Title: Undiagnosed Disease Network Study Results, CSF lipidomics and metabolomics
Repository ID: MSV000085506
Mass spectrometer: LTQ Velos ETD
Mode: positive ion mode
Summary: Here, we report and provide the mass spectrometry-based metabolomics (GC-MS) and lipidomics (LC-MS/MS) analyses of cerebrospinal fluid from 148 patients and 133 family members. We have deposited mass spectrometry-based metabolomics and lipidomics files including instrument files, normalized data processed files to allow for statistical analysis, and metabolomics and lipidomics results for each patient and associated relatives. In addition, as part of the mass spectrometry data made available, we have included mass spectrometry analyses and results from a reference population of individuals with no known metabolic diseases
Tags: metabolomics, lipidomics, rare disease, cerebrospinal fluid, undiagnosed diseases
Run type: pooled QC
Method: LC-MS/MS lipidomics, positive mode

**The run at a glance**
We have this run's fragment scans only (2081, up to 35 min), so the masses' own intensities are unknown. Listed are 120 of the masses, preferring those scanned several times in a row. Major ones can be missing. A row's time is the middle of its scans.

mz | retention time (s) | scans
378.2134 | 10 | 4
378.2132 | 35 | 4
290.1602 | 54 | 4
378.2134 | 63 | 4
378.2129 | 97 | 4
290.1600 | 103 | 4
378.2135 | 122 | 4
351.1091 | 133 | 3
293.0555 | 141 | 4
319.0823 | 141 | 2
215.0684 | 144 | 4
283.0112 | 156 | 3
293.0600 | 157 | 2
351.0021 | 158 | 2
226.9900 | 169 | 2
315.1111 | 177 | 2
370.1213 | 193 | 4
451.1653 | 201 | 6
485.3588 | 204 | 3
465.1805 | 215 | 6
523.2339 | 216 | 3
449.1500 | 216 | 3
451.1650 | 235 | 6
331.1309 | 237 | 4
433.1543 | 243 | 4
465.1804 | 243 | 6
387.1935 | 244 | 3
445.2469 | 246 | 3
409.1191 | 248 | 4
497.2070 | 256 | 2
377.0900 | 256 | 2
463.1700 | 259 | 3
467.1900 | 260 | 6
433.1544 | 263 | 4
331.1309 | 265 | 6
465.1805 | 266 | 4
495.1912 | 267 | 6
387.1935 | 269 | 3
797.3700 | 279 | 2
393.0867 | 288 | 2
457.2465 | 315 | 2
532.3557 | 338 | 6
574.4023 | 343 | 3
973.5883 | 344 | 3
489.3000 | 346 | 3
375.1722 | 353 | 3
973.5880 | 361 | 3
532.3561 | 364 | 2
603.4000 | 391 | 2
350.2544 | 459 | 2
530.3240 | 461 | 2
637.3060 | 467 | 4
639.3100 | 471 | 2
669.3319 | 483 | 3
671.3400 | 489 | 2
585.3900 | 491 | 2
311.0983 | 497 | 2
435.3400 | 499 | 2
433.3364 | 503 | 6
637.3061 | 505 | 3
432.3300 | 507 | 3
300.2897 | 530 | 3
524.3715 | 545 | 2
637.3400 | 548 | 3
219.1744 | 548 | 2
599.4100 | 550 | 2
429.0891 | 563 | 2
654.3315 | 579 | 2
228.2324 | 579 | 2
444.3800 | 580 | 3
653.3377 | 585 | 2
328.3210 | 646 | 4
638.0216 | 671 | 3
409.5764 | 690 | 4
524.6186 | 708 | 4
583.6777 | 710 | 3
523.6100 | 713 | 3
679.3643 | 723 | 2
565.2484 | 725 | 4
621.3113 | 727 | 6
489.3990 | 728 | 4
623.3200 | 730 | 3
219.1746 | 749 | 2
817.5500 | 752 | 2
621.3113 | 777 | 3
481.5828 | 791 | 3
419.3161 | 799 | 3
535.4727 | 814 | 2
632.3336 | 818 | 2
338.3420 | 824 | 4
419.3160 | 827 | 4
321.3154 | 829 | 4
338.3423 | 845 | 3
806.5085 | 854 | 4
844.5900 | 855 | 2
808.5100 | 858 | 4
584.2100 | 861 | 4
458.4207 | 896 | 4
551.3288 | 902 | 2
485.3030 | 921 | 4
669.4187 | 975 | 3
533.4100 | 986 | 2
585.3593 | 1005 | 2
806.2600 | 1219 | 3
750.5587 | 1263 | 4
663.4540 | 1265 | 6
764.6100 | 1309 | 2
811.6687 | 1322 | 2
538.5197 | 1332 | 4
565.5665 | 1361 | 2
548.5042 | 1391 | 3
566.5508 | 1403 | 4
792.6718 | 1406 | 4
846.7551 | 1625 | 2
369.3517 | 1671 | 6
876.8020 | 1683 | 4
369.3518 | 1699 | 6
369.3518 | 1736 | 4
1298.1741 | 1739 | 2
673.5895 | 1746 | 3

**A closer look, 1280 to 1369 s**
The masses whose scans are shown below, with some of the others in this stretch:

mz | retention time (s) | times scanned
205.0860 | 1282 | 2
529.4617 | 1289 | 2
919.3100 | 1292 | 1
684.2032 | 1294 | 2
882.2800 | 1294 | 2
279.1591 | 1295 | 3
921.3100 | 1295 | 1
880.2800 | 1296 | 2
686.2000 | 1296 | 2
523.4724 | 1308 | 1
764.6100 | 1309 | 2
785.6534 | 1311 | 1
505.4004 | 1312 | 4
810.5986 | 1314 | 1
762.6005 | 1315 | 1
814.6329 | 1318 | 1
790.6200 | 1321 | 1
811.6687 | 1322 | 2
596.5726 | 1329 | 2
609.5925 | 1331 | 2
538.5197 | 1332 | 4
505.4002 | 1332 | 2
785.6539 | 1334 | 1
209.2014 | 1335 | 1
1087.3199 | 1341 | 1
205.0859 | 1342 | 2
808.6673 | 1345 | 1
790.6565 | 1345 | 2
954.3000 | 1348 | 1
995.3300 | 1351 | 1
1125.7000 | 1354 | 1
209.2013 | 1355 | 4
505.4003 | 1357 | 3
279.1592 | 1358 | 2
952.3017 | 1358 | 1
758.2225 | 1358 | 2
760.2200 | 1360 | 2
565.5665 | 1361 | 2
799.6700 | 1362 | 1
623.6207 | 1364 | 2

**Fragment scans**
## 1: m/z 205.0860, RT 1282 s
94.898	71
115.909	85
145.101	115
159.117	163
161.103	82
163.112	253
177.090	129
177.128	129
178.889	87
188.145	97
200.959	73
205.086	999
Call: Tentative composition C12H13O3+. A better scan would help confirm this.

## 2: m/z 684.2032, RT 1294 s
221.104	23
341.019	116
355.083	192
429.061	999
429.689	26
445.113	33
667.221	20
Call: Likely siloxane background ion. A better scan would help confirm this. Confidence 0.93.

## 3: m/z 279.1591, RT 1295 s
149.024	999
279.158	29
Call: Ion C16H23O4+, likely [M+H]+ of C16H22O4; structure open. Confidence 0.82. Class: Benzene and substituted derivatives.
Ranked candidates for C16H22O4 [M+H]+: 30% Dibutyl phthalate, CCCCOC(=O)c1ccccc1C(=O)OCCCC; 6% Diisobutyl phthalate, CC(C)COC(=O)c1ccccc1C(=O)OCC(C)C; 6% Octyl hydrogen phthalate, CCCCCCCCOC(=O)c1ccccc1C(=O)O; 58% not listed
Fragment ions: 149.024 C8H5O3+; 279.158 precursor

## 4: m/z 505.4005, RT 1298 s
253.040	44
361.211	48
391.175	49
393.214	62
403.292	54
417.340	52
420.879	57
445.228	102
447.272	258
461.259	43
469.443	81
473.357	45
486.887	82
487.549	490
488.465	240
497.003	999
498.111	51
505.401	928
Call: Tentative composition C30H53N2O4+. A better scan would help confirm this. Some main peaks are unassigned, so the spectrum may be mixed.

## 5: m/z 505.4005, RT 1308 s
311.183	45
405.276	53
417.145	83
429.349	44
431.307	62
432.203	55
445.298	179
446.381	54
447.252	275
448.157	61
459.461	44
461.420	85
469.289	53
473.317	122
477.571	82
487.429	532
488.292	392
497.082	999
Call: Tentative composition C30H53N2O4+. A better scan would help confirm this.

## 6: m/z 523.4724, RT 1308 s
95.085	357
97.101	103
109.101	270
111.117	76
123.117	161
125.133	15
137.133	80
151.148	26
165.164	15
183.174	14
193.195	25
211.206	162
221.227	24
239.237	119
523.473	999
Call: The ion is C33H63O4+. Confidence 0.96.
Fragment ions: 95.085 C7H11+; 97.101 C7H13+; 109.101 C8H13+; 111.117 C8H15+; 123.117 C9H15+; 125.133 C9H17+; 137.133 C10H17+; 151.148 C11H19+; 165.164 C12H21+; 193.195 C14H25+; 211.206 C14H27O+; 221.227 C16H29+; 239.237 C16H31O+; 523.473 precursor

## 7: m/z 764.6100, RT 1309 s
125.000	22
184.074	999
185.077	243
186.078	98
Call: A weak lead: PC 34:0, C42H84NO8P, [M+H]+. What was isolated is the M+2 isotope of that ion. Confidence 0.54.

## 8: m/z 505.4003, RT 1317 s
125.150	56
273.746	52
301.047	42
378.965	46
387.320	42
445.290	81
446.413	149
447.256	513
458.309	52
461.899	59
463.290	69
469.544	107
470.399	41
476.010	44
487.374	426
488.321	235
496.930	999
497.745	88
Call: Likely siloxane background ion. A better scan would help confirm this. Confidence 0.93.

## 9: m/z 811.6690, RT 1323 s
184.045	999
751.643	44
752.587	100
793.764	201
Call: Ion C47H92N2O6P+, likely [M+H]+ of C47H91N2O6P; structure open. A better scan would help confirm this. Confidence 0.78.

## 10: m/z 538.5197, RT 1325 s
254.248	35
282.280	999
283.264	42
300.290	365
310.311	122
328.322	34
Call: Ion C34H68NO3+, likely [M+H]+ of C34H67NO3; structure open. Confidence 0.98.
Ranked candidates for C34H67NO3 [M+H]+: 25% 2-(hexadecanoylamino)ethyl hexadecanoate, CCCCCCCCCCCCCCCC(=O)NCCOC(=O)CCCCCCCCCCCCCCC; 6% N-hexadecanoyl-N-(2-hydroxyethyl)hexadecanamide, CCCCCCCCCCCCCCCC(=O)N(CCO)C(=O)CCCCCCCCCCCCCCC; 69% not listed
Fragment ions: 282.280 C18H36NO+; 283.264 C18H35O2+; 300.290 C18H38NO2+; 310.311 C20H40NO+

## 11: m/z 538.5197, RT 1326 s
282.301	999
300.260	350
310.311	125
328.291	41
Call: Tentative composition C34H68NO3+. Some main peaks are unassigned, so the spectrum may be mixed.

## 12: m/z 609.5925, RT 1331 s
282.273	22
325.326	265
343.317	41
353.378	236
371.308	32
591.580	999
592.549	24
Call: Ion C38H77N2O3+, likely [M+H]+ of C38H76N2O3; structure open.

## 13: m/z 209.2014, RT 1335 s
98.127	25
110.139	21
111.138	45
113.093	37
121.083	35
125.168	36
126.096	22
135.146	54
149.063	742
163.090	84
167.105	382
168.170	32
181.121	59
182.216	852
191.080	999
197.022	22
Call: The ion is C13H25N2+. A better scan would help confirm this. Some main peaks are unassigned, so the spectrum may be mixed.

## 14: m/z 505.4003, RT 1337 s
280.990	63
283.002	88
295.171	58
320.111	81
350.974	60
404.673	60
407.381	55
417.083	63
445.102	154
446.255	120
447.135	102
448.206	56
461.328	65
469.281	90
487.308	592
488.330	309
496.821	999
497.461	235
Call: Tentative composition C30H53N2O4+. A better scan would help confirm this. Some main peaks are unassigned, so the spectrum may be mixed.

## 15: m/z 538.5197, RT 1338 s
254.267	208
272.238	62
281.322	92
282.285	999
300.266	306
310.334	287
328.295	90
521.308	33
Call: Tentative composition C34H68NO3+.

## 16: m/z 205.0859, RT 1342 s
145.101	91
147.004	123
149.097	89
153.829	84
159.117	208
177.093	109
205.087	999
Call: Tentative composition C12H13O3+. A better scan would help confirm this.

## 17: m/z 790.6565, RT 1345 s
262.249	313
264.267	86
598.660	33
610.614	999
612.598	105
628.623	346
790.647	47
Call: A weak lead: HexCer 42:3;O2, C48H89NO8, [M+H-H2O]+. Confidence 0.69.
Fragment ions: 610.614 C39H80NO3+; 628.623 C39H82NO4+

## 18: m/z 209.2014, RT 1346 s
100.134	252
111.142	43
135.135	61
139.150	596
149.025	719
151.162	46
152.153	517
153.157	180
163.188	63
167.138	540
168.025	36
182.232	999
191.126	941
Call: The ion is C13H25N2+. A better scan would help confirm this. Some main peaks are unassigned, so the spectrum may be mixed.

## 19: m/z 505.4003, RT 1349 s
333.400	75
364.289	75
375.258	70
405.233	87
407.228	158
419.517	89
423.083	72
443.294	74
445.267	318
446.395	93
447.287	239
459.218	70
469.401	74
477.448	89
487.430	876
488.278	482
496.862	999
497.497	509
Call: Tentative composition C30H53N2O4+. A better scan would help confirm this. Some main peaks are unassigned, so the spectrum may be mixed.

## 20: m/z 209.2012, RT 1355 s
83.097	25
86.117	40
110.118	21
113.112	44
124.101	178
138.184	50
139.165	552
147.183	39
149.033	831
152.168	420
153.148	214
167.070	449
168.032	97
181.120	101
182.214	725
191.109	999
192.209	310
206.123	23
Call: The ion is C13H25N2+. A better scan would help confirm this. Some main peaks are unassigned, so the spectrum may be mixed.

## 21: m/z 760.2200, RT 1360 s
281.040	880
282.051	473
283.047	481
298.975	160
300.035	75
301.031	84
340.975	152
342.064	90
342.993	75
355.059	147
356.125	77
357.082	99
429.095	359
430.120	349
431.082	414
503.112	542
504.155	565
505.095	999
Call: Likely siloxane background ion. A better scan would help confirm this. Confidence 0.93.

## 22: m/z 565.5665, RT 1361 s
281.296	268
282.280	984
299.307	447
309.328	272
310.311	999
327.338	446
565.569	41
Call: [M+H]+ of C36H72N2O2; probably N-[2-(hexadecanoylamino)ethyl]octadecanamide, CCCCCCCCCCCCCCCCCC(=O)NCCNC(=O)CCCCCCCCCCCCCCC or a near isomer. Confidence 0.73. Class: Fatty Acyls.
Fragment ions: 281.296 C18H37N2+; 282.280 C18H36NO+; 299.307 C18H39N2O+; 309.328 C20H41N2+; 310.311 C20H40NO+; 327.338 C20H43N2O+; 565.569 precursor

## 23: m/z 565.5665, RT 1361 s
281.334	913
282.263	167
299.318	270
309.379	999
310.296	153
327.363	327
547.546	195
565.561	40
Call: The ion is C36H73N2O2+. A better scan would help confirm this. Some main peaks are unassigned, so the spectrum may be mixed.

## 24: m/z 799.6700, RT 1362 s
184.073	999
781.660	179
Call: Ion C46H92N2O6P+, likely [M+H]+ of C46H91N2O6P; structure open. Confidence 0.91.
Fragment ions: 184.073 C5H15NO4P+; 781.660 C46H90N2O5P+ (H2O lost)

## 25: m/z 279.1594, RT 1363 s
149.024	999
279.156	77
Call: Ion C16H23O4+, likely [M+H]+ of C16H22O4; structure open. Confidence 0.78.
Ranked candidates for C16H22O4 [M+H]+: 30% Dibutyl phthalate, CCCCOC(=O)c1ccccc1C(=O)OCCCC; 7% Diisobutyl phthalate, CC(C)COC(=O)c1ccccc1C(=O)OCC(C)C; 7% Octyl hydrogen phthalate, CCCCCCCCOC(=O)c1ccccc1C(=O)O; 56% not listed
Fragment ions: 149.024 C8H5O3+; 279.156 precursor

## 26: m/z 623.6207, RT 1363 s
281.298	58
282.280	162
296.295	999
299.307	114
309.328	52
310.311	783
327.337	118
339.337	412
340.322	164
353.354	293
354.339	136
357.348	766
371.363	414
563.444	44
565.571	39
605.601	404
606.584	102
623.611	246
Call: Likely inorganic or metal-containing ion. A better scan would help confirm this. Confidence 0.78.

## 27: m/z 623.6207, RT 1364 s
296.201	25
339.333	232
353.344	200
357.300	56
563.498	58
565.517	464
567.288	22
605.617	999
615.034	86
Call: Likely inorganic or metal-containing ion. A better scan would help confirm this. Confidence 0.78.

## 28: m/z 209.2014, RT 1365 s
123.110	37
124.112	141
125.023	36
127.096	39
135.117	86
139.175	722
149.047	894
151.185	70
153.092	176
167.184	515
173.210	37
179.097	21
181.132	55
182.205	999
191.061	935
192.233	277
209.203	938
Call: The ion is C13H25N2+. A better scan would help confirm this. Some main peaks are unassigned, so the spectrum may be mixed.

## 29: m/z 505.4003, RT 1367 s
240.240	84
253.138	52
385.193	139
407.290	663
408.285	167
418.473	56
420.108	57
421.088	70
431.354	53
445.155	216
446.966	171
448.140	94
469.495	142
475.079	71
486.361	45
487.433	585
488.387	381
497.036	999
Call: Tentative composition C30H53N2O4+. A better scan would help confirm this.

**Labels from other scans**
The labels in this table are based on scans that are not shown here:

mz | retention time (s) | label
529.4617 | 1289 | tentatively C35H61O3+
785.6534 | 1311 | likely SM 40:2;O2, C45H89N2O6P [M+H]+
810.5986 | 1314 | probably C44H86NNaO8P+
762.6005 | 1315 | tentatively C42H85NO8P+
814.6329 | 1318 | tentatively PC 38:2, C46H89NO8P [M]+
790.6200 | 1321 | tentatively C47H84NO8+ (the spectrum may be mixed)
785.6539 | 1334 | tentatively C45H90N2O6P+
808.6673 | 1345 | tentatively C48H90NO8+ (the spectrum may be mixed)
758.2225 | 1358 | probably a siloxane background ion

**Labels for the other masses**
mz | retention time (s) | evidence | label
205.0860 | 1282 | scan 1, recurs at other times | tentatively C12H13O3+ (perhaps background, or a peak's tail)
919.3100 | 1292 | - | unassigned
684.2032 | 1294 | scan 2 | probably a siloxane background ion
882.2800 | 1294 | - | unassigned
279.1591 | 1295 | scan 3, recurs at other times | probably C16H22O4 [M+H]+ (perhaps background, or a peak's tail)
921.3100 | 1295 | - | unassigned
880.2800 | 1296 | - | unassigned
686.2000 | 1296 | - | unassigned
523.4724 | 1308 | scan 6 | C33H63O4+
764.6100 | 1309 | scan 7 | perhaps an isotope peak of C42H85NO8P+
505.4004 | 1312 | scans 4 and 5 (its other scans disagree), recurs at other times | tentatively C30H53N2O4+ (the spectrum may be mixed) (perhaps background, or a peak's tail)
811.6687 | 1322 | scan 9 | probably C47H91N2O6P [M+H]+
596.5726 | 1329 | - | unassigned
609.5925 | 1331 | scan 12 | probably C38H76N2O3 [M+H]+
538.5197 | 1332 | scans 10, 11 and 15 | probably C34H67NO3 [M+H]+
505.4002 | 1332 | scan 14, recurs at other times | tentatively C30H53N2O4+ (the spectrum may be mixed) (perhaps background, or a peak's tail)
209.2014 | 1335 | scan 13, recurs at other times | probably C13H25N2+ (the spectrum may be mixed) (perhaps background, or a peak's tail)
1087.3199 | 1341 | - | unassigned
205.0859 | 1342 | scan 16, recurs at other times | tentatively C12H13O3+ (perhaps background, or a peak's tail)
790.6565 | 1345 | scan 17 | tentatively HexCer 42:3;O2, C48H89NO8 [M+H-H2O]+
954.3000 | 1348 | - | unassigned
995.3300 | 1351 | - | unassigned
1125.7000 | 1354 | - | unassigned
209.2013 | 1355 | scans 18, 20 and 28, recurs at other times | probably C13H25N2+ (the spectrum may be mixed) (perhaps background, or a peak's tail)
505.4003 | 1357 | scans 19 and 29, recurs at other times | tentatively C30H53N2O4+ (the spectrum may be mixed) (perhaps background, or a peak's tail)
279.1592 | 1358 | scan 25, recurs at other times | probably C16H22O4 [M+H]+ (perhaps background, or a peak's tail)
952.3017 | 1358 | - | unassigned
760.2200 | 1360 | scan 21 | probably a siloxane background ion
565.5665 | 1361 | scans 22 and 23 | likely N-[2-(hexadecanoylamino)ethyl]octadecanamide or an isomer, C36H72N2O2 [M+H]+, usually a lab contaminant
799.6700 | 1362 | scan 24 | probably C46H91N2O6P [M+H]+
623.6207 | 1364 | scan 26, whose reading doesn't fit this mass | unassigned